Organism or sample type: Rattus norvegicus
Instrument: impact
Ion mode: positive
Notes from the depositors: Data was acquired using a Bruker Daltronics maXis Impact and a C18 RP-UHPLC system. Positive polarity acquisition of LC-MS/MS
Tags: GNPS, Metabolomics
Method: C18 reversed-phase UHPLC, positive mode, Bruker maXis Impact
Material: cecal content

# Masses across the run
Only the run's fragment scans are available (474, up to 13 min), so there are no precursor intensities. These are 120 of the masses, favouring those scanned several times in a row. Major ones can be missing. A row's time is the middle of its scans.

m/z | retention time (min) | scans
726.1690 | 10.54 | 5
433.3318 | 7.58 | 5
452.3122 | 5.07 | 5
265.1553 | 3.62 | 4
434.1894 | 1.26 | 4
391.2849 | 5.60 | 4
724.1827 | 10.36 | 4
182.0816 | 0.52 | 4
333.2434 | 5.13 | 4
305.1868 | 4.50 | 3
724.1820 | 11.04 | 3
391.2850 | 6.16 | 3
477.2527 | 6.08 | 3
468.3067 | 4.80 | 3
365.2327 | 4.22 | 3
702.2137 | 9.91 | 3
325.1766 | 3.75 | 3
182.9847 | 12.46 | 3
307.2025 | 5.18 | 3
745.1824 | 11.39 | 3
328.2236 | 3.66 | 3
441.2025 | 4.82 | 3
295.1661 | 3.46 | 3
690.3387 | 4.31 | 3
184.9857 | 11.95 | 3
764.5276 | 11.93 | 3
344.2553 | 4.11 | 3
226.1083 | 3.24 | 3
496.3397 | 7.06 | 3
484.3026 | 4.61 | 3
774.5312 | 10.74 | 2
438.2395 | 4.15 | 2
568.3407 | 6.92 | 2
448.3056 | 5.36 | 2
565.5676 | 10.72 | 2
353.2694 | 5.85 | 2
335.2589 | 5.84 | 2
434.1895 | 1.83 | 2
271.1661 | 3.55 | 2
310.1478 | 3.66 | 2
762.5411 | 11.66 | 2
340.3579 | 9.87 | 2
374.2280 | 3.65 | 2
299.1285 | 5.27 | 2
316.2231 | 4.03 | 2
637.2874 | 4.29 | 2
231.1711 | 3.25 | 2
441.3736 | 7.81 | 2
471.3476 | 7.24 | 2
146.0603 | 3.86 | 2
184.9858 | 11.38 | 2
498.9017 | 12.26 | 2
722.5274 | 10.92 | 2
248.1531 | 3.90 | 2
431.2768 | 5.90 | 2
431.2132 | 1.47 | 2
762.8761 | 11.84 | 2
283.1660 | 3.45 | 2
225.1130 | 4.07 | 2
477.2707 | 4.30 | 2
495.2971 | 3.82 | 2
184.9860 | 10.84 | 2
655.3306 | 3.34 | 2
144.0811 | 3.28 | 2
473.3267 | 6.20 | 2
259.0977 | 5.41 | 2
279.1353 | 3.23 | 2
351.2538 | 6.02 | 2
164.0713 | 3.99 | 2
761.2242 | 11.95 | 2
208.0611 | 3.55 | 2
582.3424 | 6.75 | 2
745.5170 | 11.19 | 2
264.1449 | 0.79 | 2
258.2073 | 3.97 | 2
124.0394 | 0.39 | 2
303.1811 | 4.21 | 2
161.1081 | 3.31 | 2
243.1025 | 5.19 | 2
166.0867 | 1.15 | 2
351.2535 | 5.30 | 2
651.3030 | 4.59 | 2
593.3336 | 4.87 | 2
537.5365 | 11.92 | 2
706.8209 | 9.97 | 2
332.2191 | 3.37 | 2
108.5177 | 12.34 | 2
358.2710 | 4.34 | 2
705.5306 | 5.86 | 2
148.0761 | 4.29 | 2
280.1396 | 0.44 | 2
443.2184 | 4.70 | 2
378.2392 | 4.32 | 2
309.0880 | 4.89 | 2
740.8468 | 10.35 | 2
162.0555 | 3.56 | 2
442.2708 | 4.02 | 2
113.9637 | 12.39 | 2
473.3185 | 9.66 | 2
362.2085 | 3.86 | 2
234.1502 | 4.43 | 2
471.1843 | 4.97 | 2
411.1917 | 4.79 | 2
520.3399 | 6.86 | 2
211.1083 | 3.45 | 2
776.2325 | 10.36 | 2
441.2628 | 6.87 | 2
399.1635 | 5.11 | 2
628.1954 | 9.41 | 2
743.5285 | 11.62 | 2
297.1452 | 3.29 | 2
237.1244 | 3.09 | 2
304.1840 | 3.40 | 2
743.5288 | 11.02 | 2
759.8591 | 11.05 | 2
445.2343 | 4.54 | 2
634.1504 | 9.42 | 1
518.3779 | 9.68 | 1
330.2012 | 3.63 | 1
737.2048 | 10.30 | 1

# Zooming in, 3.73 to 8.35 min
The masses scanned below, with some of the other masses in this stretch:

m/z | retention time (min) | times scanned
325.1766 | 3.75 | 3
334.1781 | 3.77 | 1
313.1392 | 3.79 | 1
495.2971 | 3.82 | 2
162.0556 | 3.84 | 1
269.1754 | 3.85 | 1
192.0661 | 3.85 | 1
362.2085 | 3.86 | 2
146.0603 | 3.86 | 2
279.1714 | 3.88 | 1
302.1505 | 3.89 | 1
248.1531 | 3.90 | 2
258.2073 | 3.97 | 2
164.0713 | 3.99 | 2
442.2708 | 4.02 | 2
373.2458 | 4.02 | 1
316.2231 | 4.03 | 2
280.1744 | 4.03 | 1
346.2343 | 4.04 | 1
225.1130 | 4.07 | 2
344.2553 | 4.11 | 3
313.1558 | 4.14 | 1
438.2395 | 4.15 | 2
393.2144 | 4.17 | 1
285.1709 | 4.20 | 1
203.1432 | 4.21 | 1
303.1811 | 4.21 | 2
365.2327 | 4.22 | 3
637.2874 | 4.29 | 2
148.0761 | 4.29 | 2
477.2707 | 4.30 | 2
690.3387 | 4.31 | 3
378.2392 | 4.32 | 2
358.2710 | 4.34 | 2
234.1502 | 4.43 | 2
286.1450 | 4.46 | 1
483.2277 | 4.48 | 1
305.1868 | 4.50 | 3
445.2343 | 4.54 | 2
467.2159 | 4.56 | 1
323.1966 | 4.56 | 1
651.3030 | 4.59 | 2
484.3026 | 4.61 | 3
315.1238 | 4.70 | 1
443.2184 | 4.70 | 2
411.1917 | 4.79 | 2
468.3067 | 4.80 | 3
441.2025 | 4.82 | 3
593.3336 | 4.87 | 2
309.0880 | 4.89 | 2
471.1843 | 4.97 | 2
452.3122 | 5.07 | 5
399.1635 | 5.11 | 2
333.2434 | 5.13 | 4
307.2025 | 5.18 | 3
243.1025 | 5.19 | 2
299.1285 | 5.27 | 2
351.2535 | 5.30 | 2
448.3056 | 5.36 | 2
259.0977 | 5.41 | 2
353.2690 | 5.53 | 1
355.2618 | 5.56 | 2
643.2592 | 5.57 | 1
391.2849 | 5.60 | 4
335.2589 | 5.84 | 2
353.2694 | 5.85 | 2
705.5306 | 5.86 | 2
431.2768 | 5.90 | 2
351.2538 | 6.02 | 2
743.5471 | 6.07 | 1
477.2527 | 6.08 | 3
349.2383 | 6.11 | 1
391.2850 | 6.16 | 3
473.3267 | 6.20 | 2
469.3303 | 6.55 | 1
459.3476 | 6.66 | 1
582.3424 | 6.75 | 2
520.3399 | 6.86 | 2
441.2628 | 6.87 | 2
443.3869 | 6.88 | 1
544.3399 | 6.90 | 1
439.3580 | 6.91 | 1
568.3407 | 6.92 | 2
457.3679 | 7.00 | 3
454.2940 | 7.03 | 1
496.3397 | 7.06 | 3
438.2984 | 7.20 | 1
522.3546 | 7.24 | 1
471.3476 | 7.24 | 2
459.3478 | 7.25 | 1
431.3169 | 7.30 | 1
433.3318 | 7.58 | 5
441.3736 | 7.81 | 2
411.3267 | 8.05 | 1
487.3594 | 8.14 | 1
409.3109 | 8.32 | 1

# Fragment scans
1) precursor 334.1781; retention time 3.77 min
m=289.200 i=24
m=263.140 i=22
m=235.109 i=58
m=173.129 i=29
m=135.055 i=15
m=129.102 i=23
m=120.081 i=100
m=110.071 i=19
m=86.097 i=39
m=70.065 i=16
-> Ion C14H28N3O4S+, likely [M+H]+ of C14H27N3O4S; structure open. A better scan would help confirm this. Confidence 0.75.
Peak assignments: 173.129 C8H17N2O2+; 135.055 C7H7N2O+; 129.102 C6H13N2O+; 120.081 C8H10N+; 110.071 C5H8N3+; 86.097 C5H12N+; 70.065 C4H8N+
Structure candidates for C14H27N3O4S [M+H]+, most likely first: Ala-Ile-Met, CCC(C)C(NC(=O)C(C)N)C(=O)NC(CCSC)C(=O)O (0.23); Ala-Leu-Met, CSCCC(NC(=O)C(CC(C)C)NC(=O)C(C)N)C(=O)O (0.06); something else (0.71)

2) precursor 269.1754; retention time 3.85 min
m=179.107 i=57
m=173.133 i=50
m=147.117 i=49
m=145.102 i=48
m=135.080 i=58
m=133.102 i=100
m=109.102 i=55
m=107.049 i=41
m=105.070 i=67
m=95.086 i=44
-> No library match. No confident formula. Fragments with one fitting formula: 147.117 C11H15+, 133.102 C10H13+, 109.102 C8H13+, 105.070 C8H9+, 95.086 C7H11+.

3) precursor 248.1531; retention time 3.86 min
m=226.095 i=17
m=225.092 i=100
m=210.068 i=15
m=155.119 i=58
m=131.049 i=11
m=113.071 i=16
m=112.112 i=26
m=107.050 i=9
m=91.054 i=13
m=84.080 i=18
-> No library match. No confident formula. Fragments with one fitting formula: 155.119 C8H15N2O+, 113.071 C5H9N2O+, 112.112 C7H14N+, 84.080 C5H10N+. Commonly read as 84.080 (lysine or pipecolate immonium), though other structures fit.

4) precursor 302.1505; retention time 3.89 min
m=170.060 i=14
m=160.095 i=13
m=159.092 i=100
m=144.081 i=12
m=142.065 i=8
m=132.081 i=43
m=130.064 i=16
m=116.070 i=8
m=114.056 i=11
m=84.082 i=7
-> Likely trp-pro, NC(Cc1c[nH]c2ccccc12)C(=O)N1CCCC1C(=O)O or a close isomer (C16H19N3O3, [M+H]+). Confidence 0.82. Likely class: Carboxylic acids and derivatives.
Peak assignments: 170.060 C11H8NO+; 159.092 C10H11N2+; 144.081 C10H10N+; 142.065 C10H8N+; 132.081 C9H10N+; 116.070 C5H10NO2+; 114.056 C5H8NO2+; 84.082 C5H10N+

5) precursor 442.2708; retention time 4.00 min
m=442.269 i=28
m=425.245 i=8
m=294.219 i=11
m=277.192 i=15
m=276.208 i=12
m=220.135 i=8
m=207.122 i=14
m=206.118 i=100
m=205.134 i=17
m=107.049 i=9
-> Ion C25H36N3O4+, likely [M+H]+ of C25H35N3O4; structure open. Confidence 0.86. Likely class: Phenols.
Peak assignments: 442.269 C25H36N3O4+ (precursor); 425.245 C25H33N2O4+; 277.192 C16H25N2O2+; 206.118 C12H16NO2+; 205.134 C12H17N2O+; 107.049 C7H7O+
Structure candidates for C25H35N3O4 [M+H]+, most likely first: NCCCCN(CCCNC(=O)CCc1ccc(O)cc1)C(=O)CCc1ccc(O)cc1 (in silico) (0.11); O=C(CCc1ccc(O)cc1)NCCCCNCCCNC(=O)CCc1ccc(O)cc1 (in silico) (0.05); something else (0.84)

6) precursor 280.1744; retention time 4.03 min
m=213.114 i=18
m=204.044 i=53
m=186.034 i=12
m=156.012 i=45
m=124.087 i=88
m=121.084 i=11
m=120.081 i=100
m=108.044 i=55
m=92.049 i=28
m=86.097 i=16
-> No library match. No confident formula. Fragments with one fitting formula: 124.087 C6H10N3+, 120.081 C8H10N+, 92.049 C6H6N+, 86.097 C5H12N+. Commonly read as 120.081 (phenylalanine immonium), 86.097 (leucine or isoleucine immonium), though other structures fit.

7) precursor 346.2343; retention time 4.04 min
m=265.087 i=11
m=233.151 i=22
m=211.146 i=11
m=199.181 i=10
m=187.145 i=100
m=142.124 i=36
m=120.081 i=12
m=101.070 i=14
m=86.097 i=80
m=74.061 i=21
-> Ion C16H32N3O5+, likely [M+H]+ of C16H31N3O5; structure open. A better scan would help confirm this. Confidence 0.93.
Peak assignments: 199.181 C11H23N2O+; 187.145 C9H19N2O2+; 142.124 C8H16NO+; 120.081 C8H10N+; 101.070 C4H9N2O+; 86.097 C5H12N+

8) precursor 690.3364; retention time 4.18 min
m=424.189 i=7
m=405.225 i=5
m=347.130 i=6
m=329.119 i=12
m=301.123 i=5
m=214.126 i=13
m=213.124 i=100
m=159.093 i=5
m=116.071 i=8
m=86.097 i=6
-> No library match. No confident formula. Fragments with one fitting formula: 116.071 C5H10NO2+, 86.097 C5H12N+.

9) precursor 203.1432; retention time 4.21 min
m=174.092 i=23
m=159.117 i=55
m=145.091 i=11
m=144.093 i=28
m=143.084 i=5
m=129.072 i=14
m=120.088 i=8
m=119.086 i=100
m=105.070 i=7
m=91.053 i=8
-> Composition C14H19O+; not identified further. A better scan would help confirm this. Confidence 0.98.
Peak assignments: 159.117 C12H15+; 144.093 C11H12+•; 119.086 C9H11+; 105.070 C8H9+

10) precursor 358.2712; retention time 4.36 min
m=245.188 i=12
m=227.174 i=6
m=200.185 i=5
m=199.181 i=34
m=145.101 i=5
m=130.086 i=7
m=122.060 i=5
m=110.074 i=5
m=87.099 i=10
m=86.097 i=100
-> Ion C18H36N3O4+, likely [M+H]+ of C18H35N3O4; structure open. Confidence 0.94.
Peak assignments: 245.188 C15H23N3+•; 199.181 C11H23N2O+; 145.101 C11H13+; 130.086 C6H12NO2+; 122.060 C7H8NO+; 86.097 C5H12N+
Structure candidates for C18H35N3O4 [M+H]+, most likely first: Leu-leu-leu, CC(C)CC(N)C(=O)NC(CC(C)C)C(=O)NC(CC(C)C)C(=O)O (0.15); Ile-Ile-Ile, CCC(C)C(N)C(=O)NC(C(=O)NC(C(=O)O)C(C)CC)C(C)CC (0.04); something else (0.81)

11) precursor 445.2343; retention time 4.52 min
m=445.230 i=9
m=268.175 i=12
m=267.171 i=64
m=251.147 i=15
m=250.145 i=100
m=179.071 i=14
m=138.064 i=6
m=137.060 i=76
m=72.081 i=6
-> [M+H]+ of C24H32N2O6; best candidate, uncertain: JBIR-94, COc1cc(CCC(=O)NCCCCNC(=O)CCc2ccc(O)c(OC)c2)ccc1O. Confidence 0.66. Likely class: Phenols.
Peak assignments: 445.230 C24H33N2O6+ (precursor); 267.171 C14H23N2O3+; 250.145 C14H20NO3+; 179.071 C10H11O3+; 137.060 C8H9O2+; 72.081 C4H10N+
Structure candidates for C24H32N2O6 [M+H]+, most likely first: JBIR-94, COc1cc(CCC(=O)NCCCCNC(=O)CCc2ccc(O)c(OC)c2)ccc1O (0.66); something else (0.34)

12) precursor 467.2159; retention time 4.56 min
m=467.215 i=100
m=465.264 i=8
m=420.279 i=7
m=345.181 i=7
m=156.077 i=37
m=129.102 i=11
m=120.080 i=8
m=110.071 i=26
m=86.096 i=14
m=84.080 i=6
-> Appears at about the same time as scan 11, and together they fit one molecule, C24H32N2O6, as [M+H]+ there and [M+Na]+ here. [M+Na]+ of C24H32N2O6; best candidate, uncertain: JBIR-94, COc1cc(CCC(=O)NCCCCNC(=O)CCc2ccc(O)c(OC)c2)ccc1O. Confidence 0.55. Likely class: Phenols. Another ion of the same compound would help confirm this.
Peak assignments: 467.215 C24H32N2NaO6+ (precursor); 156.077 C9H11NNa+; 129.102 C6H13N2O+; 86.096 C5H12N+

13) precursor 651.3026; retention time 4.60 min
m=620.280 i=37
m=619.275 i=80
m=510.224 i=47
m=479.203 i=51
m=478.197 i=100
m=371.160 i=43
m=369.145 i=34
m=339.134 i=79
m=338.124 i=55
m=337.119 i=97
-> Ion C34H43N4O9+, likely [M+H]+ of C34H42N4O9; structure open. Confidence 0.89.
Peak assignments: 619.275 C33H39N4O8+; 510.224 C27H32N3O7+; 479.203 C23H31N2O9+; 478.197 C26H28N3O6+; 371.160 C20H23N2O5+; 369.145 C20H21N2O5+; 339.134 C19H19N2O4+; 338.124 C16H20NO7+; 337.119 C19H17N2O4+
Structure candidates for C34H42N4O9 [M+H]+, most likely first: COC(=O)C1C(=O)c2c([nH]c(CC3NC(=O)C(C)=C3CCO)c2C)C1c1[nH]c(CC2NC(=O)C(CCO)=C2C)c(C)c1CCC(=O)O (in silico) (0.17); something else (0.83)

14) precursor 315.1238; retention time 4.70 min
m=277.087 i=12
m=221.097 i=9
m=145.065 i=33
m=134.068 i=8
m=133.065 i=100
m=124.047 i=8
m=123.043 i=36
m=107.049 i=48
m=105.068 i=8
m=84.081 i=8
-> Ion C18H19O5+, likely [M+H]+ of C18H18O5; structure open. Confidence 0.90.
Peak assignments: 145.065 C10H9O+; 133.065 C9H9O+; 123.043 C7H7O2+; 107.049 C7H7O+
Structure candidates for C18H18O5 [M+H]+, most likely first: 5-Hydroxyenterolactone, O=C1OCC(Cc2cccc(O)c2)C1Cc1cc(O)cc(O)c1 (0.21); 4'-Hydroxyenterolactone, O=C1OCC(Cc2ccc(O)c(O)c2)C1Cc1cccc(O)c1 (0.10); 4-Hydroxyenterolactone, O=C1OCC(Cc2cccc(O)c2)C1Cc1ccc(O)c(O)c1 (0.08); 2-Hydroxyenterolactone, O=C1OCC(Cc2cccc(O)c2)C1Cc1cccc(O)c1O (0.04); 6-Hydroxyenterolactone, O=C1OCC(Cc2cccc(O)c2)C1Cc1cc(O)ccc1O (0.04); something else (0.53)

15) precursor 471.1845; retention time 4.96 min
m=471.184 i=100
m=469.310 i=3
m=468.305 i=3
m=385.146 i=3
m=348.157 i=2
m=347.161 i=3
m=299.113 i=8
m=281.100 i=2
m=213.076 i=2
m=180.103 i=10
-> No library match. No confident formula.

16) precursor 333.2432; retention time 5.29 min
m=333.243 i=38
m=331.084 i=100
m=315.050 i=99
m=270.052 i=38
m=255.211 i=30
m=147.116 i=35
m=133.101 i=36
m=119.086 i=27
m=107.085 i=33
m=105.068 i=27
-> Best ion formula, uncertain: C21H33O3+.

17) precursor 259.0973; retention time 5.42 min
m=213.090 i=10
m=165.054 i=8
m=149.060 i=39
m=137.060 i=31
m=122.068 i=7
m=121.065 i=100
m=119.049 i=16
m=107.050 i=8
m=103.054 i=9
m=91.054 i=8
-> O-Desmethylangolensin, CC(C(=O)c1ccc(O)cc1O)c1ccc(O)cc1; C15H14O4, [M+H]+. No standard was run. Confidence 0.92. Likely class: Stilbenes.
Peak assignments: 213.090 C14H13O2+; 165.054 C9H9O3+ (*C(C)C(=O)c1ccc(O)cc1O); 149.060 C9H9O2+ (*C(=O)C(C)c1ccc(O)cc1); 137.060 C8H9O2+; 121.065 C8H9O+ (*C(C)c1ccc(O)cc1); 119.049 C8H7O+; 107.050 C7H7O+; 103.054 C8H7+; 91.054 C7H7+ benzyl/tropylium
Structure candidates for C15H14O4 [M+H]+, most likely first: O-Desmethylangolensin, CC(C(=O)c1ccc(O)cc1O)c1ccc(O)cc1 (0.92); something else (0.08)

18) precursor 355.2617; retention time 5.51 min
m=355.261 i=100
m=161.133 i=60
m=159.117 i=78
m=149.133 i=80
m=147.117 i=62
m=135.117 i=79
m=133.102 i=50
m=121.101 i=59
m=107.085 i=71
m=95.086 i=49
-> Composition C24H35O2+; not identified further. Confidence 1.00. Likely class: Steroids and steroid derivatives. Possibly formed in the source.
Peak assignments: 355.261 C24H35O2+ (precursor); 161.133 C12H17+; 159.117 C12H15+; 149.133 C11H17+; 147.117 C11H15+; 135.117 C10H15+; 133.102 C10H13+; 121.101 C9H13+; 107.085 C8H11+; 95.086 C7H11+

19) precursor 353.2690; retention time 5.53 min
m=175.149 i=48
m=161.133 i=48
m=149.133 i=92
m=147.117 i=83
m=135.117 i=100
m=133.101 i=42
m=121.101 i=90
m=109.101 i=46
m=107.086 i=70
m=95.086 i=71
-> Ion C21H37O4+, likely [M+H]+ of C21H36O4; structure open. Confidence 0.85.
Peak assignments: 175.149 C13H19+; 161.133 C12H17+; 149.133 C11H17+; 147.117 C11H15+; 135.117 C10H15+; 133.101 C10H13+; 121.101 C9H13+; 109.101 C8H13+; 107.086 C8H11+; 95.086 C7H11+

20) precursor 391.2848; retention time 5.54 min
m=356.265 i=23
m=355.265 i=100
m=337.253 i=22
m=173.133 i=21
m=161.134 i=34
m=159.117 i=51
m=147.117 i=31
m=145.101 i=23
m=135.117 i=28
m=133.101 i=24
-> Ion C24H39O4+, likely [M+H]+ of C24H38O4; structure open. Confidence 0.81. Likely class: Steroids and steroid derivatives.
Peak assignments: 355.265 C24H35O2+; 337.253 C24H33O+; 173.133 C13H17+; 159.117 C12H15+; 147.117 C11H15+; 145.101 C11H13+; 135.117 C10H15+; 133.101 C10H13+
Structure candidates, most likely first: CC(CCC(=O)O)C1CCC2C3CC(=O)C4CC(O)CCC4(C)C3CCC12C as [M+H]+ (0.16); 3beta,7beta-Dihydroxychol-5-en-24-oic Acid, CC(CCC(=O)O)C1CCC2C3C(O)C=C4CC(O)CCC4(C)C3CCC12C as [M+H]+ (0.06); Muricholic acid, CC(CCC(=O)O)C1CCC2C3C(O)C(O)C4CC(O)CCC4(C)C3CCC12C as [M+H-H2O]+ (0.04); 12alpha-hydroxy-3-oxo-5beta-cholan-24-oate, CC(CCC(=O)O)C1CCC2C3CCC4CC(=O)CCC4(C)C3CC(O)C12C as [M+H]+ (0.04); something else (0.70)

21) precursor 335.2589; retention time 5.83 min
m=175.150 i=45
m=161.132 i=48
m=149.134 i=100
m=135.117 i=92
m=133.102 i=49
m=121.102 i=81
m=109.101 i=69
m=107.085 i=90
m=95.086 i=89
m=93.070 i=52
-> Composition C21H35O3+; not identified further. Confidence 1.00.
Peak assignments: 161.132 C12H17+; 135.117 C10H15+; 133.102 C10H13+; 121.102 C9H13+; 109.101 C8H13+; 107.085 C8H11+; 95.086 C7H11+; 93.070 C7H9+

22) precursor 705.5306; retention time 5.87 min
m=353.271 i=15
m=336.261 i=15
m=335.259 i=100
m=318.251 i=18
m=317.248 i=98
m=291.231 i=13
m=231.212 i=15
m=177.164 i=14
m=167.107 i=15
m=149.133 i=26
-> Composition C42H73O8+; not identified further. Confidence 0.95.
Peak assignments: 335.259 C21H35O3+; 317.248 C21H33O2+; 291.231 C19H31O2+; 231.212 C17H27+; 177.164 C13H21+; 167.107 C10H15O2+; 149.133 C11H17+

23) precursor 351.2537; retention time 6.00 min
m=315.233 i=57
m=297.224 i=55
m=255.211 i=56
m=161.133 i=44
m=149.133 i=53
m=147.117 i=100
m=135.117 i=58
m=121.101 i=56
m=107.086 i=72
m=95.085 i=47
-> Ion C21H35O4+, likely [M+H]+ of C21H34O4; structure open. Confidence 0.88.
Peak assignments: 315.233 C21H31O2+; 255.211 C19H27+; 161.133 C12H17+; 149.133 C11H17+; 147.117 C11H15+; 135.117 C10H15+; 121.101 C9H13+; 107.086 C8H11+; 95.085 C7H11+

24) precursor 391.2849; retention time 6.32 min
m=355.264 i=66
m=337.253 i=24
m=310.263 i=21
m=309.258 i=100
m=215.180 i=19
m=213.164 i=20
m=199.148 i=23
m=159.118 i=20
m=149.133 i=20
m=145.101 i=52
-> 12-Ketolithocholic acid, C24H38O4, [M+H]+, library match (level 2). SMILES C1CC2(C)C(CCC3C2CC(=O)C2(C)C(C(C)CCC(=O)O)CCC32)CC1O. Compound class: Lipids and lipid-like molecules / Steroids and steroid derivatives.
Peak assignments: 355.264 C24H35O2+; 337.253 C24H33O+; 309.258 C23H33+; 215.180 C16H23+; 213.164 C16H21+; 199.148 C15H19+; 159.118 C12H15+; 149.133 C11H17+; 145.101 C11H13+

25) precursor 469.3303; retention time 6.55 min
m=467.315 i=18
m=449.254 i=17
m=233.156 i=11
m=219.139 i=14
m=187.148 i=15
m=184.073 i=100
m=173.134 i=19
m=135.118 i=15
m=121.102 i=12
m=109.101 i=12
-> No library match. No confident formula. Fragments with one fitting formula: 109.101 C8H13+.

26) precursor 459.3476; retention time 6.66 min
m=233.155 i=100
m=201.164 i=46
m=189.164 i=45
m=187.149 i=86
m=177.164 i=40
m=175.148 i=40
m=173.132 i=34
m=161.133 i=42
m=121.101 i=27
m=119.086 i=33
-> Ion C29H47O4+, likely [M+H]+ of C29H46O4; structure open. Confidence 0.97. Likely class: Prenol lipids.
Peak assignments: 201.164 C15H21+; 189.164 C14H21+; 187.149 C14H19+; 177.164 C13H21+; 175.148 C13H19+; 173.132 C13H17+; 161.133 C12H17+; 121.101 C9H13+; 119.086 C9H11+

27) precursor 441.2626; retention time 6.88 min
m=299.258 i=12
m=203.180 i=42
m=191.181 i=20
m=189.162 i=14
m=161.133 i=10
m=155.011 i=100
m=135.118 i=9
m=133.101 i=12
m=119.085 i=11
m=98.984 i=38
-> A weak lead: LPG O-14:1, C20H41O8P, [M+H]+. A better scan would help confirm this. Confidence 0.65.
Peak assignments: 299.258 C18H35O3+; 203.180 C15H23+; 161.133 C12H17+; 155.011 C3H8O5P+; 135.118 C10H15+; 133.101 C10H13+; 119.085 C9H11+; 98.984 H4O4P+

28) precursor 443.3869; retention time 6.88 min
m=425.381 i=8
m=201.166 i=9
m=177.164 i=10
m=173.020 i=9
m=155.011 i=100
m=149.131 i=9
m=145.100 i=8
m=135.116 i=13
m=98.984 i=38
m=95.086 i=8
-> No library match. No confident formula. Fragments with one fitting formula: 145.100 C11H13+, 135.116 C10H15+, 95.086 C7H11+.

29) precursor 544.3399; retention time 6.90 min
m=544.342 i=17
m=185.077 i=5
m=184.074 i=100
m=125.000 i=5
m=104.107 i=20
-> Fragments are those of a lysophosphatidylcholine. Mass fits LPC 20:4, C28H50NO7P, as [M+H]+.
Peak assignments: 544.342 C28H51NO7P+ (precursor); 184.074 C5H15NO4P+; 125.000 C2H6O4P+; 104.107 C5H14NO+

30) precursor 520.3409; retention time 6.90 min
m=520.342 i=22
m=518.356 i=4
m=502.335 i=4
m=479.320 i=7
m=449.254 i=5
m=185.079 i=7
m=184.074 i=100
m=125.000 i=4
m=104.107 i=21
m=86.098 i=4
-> LPC 18:2, C26H50NO7P, [M+H]+; lysophosphatidylcholine by its class-specific fragments. The chain is known only by its carbons and double bonds.
Peak assignments: 520.342 C26H51NO7P+ (precursor); 184.074 C5H15NO4P+; 125.000 C2H6O4P+; 104.107 C5H14NO+

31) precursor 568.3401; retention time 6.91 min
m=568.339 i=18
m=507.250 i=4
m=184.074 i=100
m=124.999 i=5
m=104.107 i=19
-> Fragments are those of a lysophosphatidylcholine. Mass fits LPC 22:6, C30H50NO7P, as [M+H]+. Double-bond position and branching are not determined.
Peak assignments: 568.339 C30H51NO7P+ (precursor); 184.074 C5H15NO4P+; 124.999 C2H6O4P+; 104.107 C5H14NO+

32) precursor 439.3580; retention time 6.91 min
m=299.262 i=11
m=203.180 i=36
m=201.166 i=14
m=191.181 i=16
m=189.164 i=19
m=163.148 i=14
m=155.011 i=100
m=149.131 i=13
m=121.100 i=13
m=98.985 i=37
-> Composition C30H47O2+; not identified further. Some main peaks are unassigned, so the spectrum may be mixed.

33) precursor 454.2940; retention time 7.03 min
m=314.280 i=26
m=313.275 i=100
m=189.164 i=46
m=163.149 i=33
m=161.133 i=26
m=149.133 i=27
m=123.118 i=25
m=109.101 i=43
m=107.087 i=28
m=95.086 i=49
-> Level 3: LPE 16:0 | C21H44NO7P | [M+H]+.
Peak assignments: 313.275 C19H37O3+; 189.164 C14H21+; 161.133 C12H17+; 149.133 C11H17+; 109.101 C8H13+; 107.087 C8H11+; 95.086 C7H11+

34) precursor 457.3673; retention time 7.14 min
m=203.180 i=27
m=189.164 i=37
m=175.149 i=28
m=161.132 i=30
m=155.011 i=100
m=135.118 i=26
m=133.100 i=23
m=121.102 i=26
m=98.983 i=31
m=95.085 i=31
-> Ion C30H49O3+, likely [M+H]+ of C30H48O3; structure open. Confidence 0.85.
Peak assignments: 203.180 C15H23+; 189.164 C14H21+; 175.149 C13H19+; 161.132 C12H17+; 121.102 C9H13+; 95.085 C7H11+

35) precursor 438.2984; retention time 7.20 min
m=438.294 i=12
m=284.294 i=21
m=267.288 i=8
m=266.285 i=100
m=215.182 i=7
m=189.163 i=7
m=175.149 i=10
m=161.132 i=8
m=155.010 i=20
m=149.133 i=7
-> Ion C21H45NO6P+, likely [M+H]+ of C21H44NO6P; structure open. Confidence 0.94.
Peak assignments: 438.294 C21H45NO6P+ (precursor); 284.294 C18H38NO+; 266.285 C18H36N+; 175.149 C13H19+; 161.132 C12H17+; 155.010 C3H8O5P+; 149.133 C11H17+

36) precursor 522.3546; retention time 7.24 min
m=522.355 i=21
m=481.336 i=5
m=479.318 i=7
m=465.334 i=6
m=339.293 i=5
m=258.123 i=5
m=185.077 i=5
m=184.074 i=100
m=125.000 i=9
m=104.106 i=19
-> LPC 18:1, C26H52NO7P, [M+H]+; lysophosphatidylcholine by its class-specific fragments.
Peak assignments: 522.355 C26H53NO7P+ (precursor); 465.334 C24H50O6P+; 184.074 C5H15NO4P+; 125.000 C2H6O4P+

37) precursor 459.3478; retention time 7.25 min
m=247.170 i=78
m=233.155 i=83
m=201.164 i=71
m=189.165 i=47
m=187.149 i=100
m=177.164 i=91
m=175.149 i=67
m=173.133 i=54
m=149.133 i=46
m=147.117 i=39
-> Ion C29H47O4+, likely [M+H]+ of C29H46O4; structure open. Confidence 0.99. Likely class: Prenol lipids.
Peak assignments: 247.170 C16H23O2+; 233.155 C15H21O2+; 201.164 C15H21+; 189.165 C14H21+; 187.149 C14H19+; 177.164 C13H21+; 175.149 C13H19+; 173.133 C13H17+; 149.133 C11H17+; 147.117 C11H15+

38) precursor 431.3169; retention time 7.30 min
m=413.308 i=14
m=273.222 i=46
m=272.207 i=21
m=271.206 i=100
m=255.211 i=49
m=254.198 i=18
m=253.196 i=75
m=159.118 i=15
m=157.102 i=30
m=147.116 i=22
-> Ion C27H43O4+, likely [M+H]+ of C27H42O4; structure open. Confidence 0.84. Likely class: Steroids and steroid derivatives.
Peak assignments: 273.222 C19H29O+; 271.206 C19H27O+; 255.211 C19H27+; 253.196 C19H25+; 159.118 C12H15+; 157.102 C12H13+; 147.116 C11H15+
Structure candidates for C27H42O4 [M+H]+, most likely first: Isonarthogenin, CC1C2C(CC3C4CC=C5CC(O)CCC5(C)C4CCC32C)OC12CCC(CO)CO2 (0.05); CC1C2C(CC3C4CCC5CC(O)CCC5(C)C4C=CC32C)OC12CCC(C)(O)CO2 (0.05); CC(C=O)CCC1(O)OC2CC3C4CC=C5CC(O)CCC5(C)C4CCC3(C)C2C1C (0.04); Nuatigenin, CC1C2C(CC3C4CC=C5CC(O)CCC5(C)C4CCC32C)OC12CCC(C)(CO)O2 (0.03); CC(CCC1OC2CC3C4CC=C5CC(O)CCC5(C)C4CCC3(C)C2C1C)C(=O)O (0.03); something else (0.80)

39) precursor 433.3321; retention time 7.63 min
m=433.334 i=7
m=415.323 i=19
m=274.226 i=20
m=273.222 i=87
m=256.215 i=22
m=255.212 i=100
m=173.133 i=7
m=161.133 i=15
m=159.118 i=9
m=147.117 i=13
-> Composition C27H45O4+; not identified further. Confidence 1.00.
Peak assignments: 433.334 C27H45O4+ (precursor); 415.323 C27H43O3+; 273.222 C19H29O+; 255.212 C19H27+; 173.133 C13H17+; 161.133 C12H17+; 159.118 C12H15+; 147.117 C11H15+

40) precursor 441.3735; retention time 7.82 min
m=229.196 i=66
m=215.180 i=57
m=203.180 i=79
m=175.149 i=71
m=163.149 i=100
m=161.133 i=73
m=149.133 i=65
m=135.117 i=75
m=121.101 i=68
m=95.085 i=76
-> Composition C30H49O2+; not identified further. Confidence 1.00. Likely class: Prenol lipids.
Peak assignments: 229.196 C17H25+; 215.180 C16H23+; 203.180 C15H23+; 175.149 C13H19+; 163.149 C12H19+; 161.133 C12H17+; 149.133 C11H17+; 135.117 C10H15+; 121.101 C9H13+; 95.085 C7H11+

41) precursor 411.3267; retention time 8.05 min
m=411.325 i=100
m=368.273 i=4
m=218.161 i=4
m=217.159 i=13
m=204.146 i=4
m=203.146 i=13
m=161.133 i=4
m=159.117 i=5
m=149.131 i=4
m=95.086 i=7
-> Best ion formula, uncertain: C28H43O2+. Confidence 0.90.
Peak assignments: 411.325 C28H43O2+ (precursor); 217.159 C15H21O+; 161.133 C12H17+; 159.117 C12H15+; 95.086 C7H11+

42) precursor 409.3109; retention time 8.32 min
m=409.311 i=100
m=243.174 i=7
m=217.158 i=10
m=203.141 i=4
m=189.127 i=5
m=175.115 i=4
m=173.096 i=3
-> Composition C28H41O2+; not identified further. Confidence 0.95.
Peak assignments: 409.311 C28H41O2+ (precursor); 243.174 C17H23O+; 217.158 C15H21O+; 189.127 C13H17O+; 173.096 C12H13O+
Structure candidates for C28H40O2 [M+H]+, most likely first: CC1CC(=O)CC2(C)C1CCC1(C)C2CC=C2C3=C(CCC(C)(C)C3=O)CCC21C (0.21); CC1(C)CC(=O)C2=C(C1)C1=CCC3C(C)(CCC4C(C)(C)C(=O)CCC43C)C1CC2 (0.17); CC(C)c1cc2c(c(C(C)C)c1O)CCC1C3CCC4(C)CCC(=O)C34CCC21C (0.04); something else (0.58)

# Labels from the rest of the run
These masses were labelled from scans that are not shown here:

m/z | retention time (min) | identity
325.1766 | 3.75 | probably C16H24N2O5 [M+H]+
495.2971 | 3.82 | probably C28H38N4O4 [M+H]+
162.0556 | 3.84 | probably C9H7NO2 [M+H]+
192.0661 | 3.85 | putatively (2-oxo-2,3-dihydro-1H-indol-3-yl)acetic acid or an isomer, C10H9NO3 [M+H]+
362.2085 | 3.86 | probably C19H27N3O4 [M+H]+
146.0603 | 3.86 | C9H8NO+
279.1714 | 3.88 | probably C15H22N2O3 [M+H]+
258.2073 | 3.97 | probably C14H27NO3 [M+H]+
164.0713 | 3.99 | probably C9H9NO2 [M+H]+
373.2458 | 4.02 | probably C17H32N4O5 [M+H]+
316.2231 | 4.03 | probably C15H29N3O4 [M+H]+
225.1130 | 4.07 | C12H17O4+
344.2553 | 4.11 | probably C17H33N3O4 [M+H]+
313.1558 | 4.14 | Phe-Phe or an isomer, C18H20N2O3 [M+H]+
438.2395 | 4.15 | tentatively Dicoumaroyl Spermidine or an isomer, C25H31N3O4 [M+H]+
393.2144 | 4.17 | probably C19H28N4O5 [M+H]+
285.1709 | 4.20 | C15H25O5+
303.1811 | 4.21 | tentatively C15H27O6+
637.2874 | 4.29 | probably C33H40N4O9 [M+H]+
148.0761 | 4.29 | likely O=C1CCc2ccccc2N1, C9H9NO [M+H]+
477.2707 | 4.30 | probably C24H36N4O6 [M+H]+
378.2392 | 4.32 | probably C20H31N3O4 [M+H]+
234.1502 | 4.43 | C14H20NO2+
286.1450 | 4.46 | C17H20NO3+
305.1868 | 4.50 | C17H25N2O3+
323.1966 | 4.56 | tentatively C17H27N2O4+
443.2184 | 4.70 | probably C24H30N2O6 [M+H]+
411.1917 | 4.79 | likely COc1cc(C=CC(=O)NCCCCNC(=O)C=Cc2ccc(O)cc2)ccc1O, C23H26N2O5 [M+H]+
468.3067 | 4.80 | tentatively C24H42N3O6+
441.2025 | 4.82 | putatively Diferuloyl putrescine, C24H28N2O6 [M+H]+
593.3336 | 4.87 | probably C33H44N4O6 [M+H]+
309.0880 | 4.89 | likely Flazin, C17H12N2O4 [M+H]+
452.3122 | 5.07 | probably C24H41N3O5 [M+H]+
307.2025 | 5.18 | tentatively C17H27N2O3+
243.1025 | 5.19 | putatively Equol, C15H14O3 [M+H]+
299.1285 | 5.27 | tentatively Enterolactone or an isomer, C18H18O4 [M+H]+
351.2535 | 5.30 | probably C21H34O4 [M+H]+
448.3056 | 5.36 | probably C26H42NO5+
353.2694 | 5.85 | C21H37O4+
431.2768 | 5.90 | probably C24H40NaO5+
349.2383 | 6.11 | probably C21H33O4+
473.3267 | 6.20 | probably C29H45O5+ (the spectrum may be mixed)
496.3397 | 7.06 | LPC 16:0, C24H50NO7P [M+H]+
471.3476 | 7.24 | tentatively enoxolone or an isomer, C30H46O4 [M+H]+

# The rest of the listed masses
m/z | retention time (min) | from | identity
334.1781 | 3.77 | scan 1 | probably C14H27N3O4S [M+H]+
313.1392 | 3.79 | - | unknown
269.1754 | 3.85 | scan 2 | unknown
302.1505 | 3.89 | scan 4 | likely trp-pro or an isomer, C16H19N3O3 [M+H]+
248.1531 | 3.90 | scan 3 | unknown
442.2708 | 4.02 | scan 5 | probably C25H35N3O4 [M+H]+
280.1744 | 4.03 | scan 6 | unknown
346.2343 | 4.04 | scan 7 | probably C16H31N3O5 [M+H]+
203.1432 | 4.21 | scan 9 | probably C14H19O+
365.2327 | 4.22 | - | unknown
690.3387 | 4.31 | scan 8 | unknown
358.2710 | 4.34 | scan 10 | probably C18H35N3O4 [M+H]+
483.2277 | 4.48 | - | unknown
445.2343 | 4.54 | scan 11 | tentatively JBIR-94, C24H32N2O6 [M+H]+
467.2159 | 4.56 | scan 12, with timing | probably [M+Na]+ of the molecule that gives 445.2343 (tentatively JBIR-94)
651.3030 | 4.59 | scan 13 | probably C34H42N4O9 [M+H]+
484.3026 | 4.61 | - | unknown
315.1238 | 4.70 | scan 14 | probably C18H18O5 [M+H]+
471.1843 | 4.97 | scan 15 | unknown
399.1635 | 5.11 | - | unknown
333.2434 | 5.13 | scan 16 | tentatively C21H33O3+
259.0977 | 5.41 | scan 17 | O-Desmethylangolensin, C15H14O4 [M+H]+
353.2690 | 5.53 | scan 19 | probably C21H36O4 [M+H]+
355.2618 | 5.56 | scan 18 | C24H35O2+
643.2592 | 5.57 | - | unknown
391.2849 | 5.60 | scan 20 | probably C24H38O4 [M+H]+
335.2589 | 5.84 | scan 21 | C21H35O3+
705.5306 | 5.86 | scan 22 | C42H73O8+
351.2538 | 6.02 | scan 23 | probably C21H34O4 [M+H]+
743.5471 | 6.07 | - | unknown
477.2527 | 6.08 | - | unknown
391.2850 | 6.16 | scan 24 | putatively 12-Ketolithocholic acid, C24H38O4 [M+H]+
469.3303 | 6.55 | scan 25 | unknown
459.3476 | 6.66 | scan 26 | probably C29H46O4 [M+H]+
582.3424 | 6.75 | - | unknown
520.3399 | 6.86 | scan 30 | LPC 18:2, C26H50NO7P [M+H]+
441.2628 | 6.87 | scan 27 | tentatively LPG O-14:1, C20H41O8P [M+H]+
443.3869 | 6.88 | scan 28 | unknown
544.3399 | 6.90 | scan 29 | LPC 20:4, C28H50NO7P [M+H]+
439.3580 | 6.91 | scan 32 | probably C30H47O2+ (the spectrum may be mixed)
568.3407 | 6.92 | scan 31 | LPC 22:6, C30H50NO7P [M+H]+
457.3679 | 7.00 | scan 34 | probably C30H48O3 [M+H]+
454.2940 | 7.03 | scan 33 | LPE 16:0, C21H44NO7P [M+H]+
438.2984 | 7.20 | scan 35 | probably C21H44NO6P [M+H]+
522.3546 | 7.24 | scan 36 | LPC 18:1, C26H52NO7P [M+H]+
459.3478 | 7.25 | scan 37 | probably C29H46O4 [M+H]+
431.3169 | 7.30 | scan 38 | probably C27H42O4 [M+H]+
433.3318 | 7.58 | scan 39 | C27H45O4+
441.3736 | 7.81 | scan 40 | C30H49O2+
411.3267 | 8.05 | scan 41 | tentatively C28H43O2+
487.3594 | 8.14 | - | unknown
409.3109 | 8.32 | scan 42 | C28H41O2+

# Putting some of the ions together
- At 4.54 min, 2 masses probably come from one molecule, tentatively JBIR-94 (C24H32N2O6): 445.2343 [M+H]+ and 467.2159 [M+Na]+.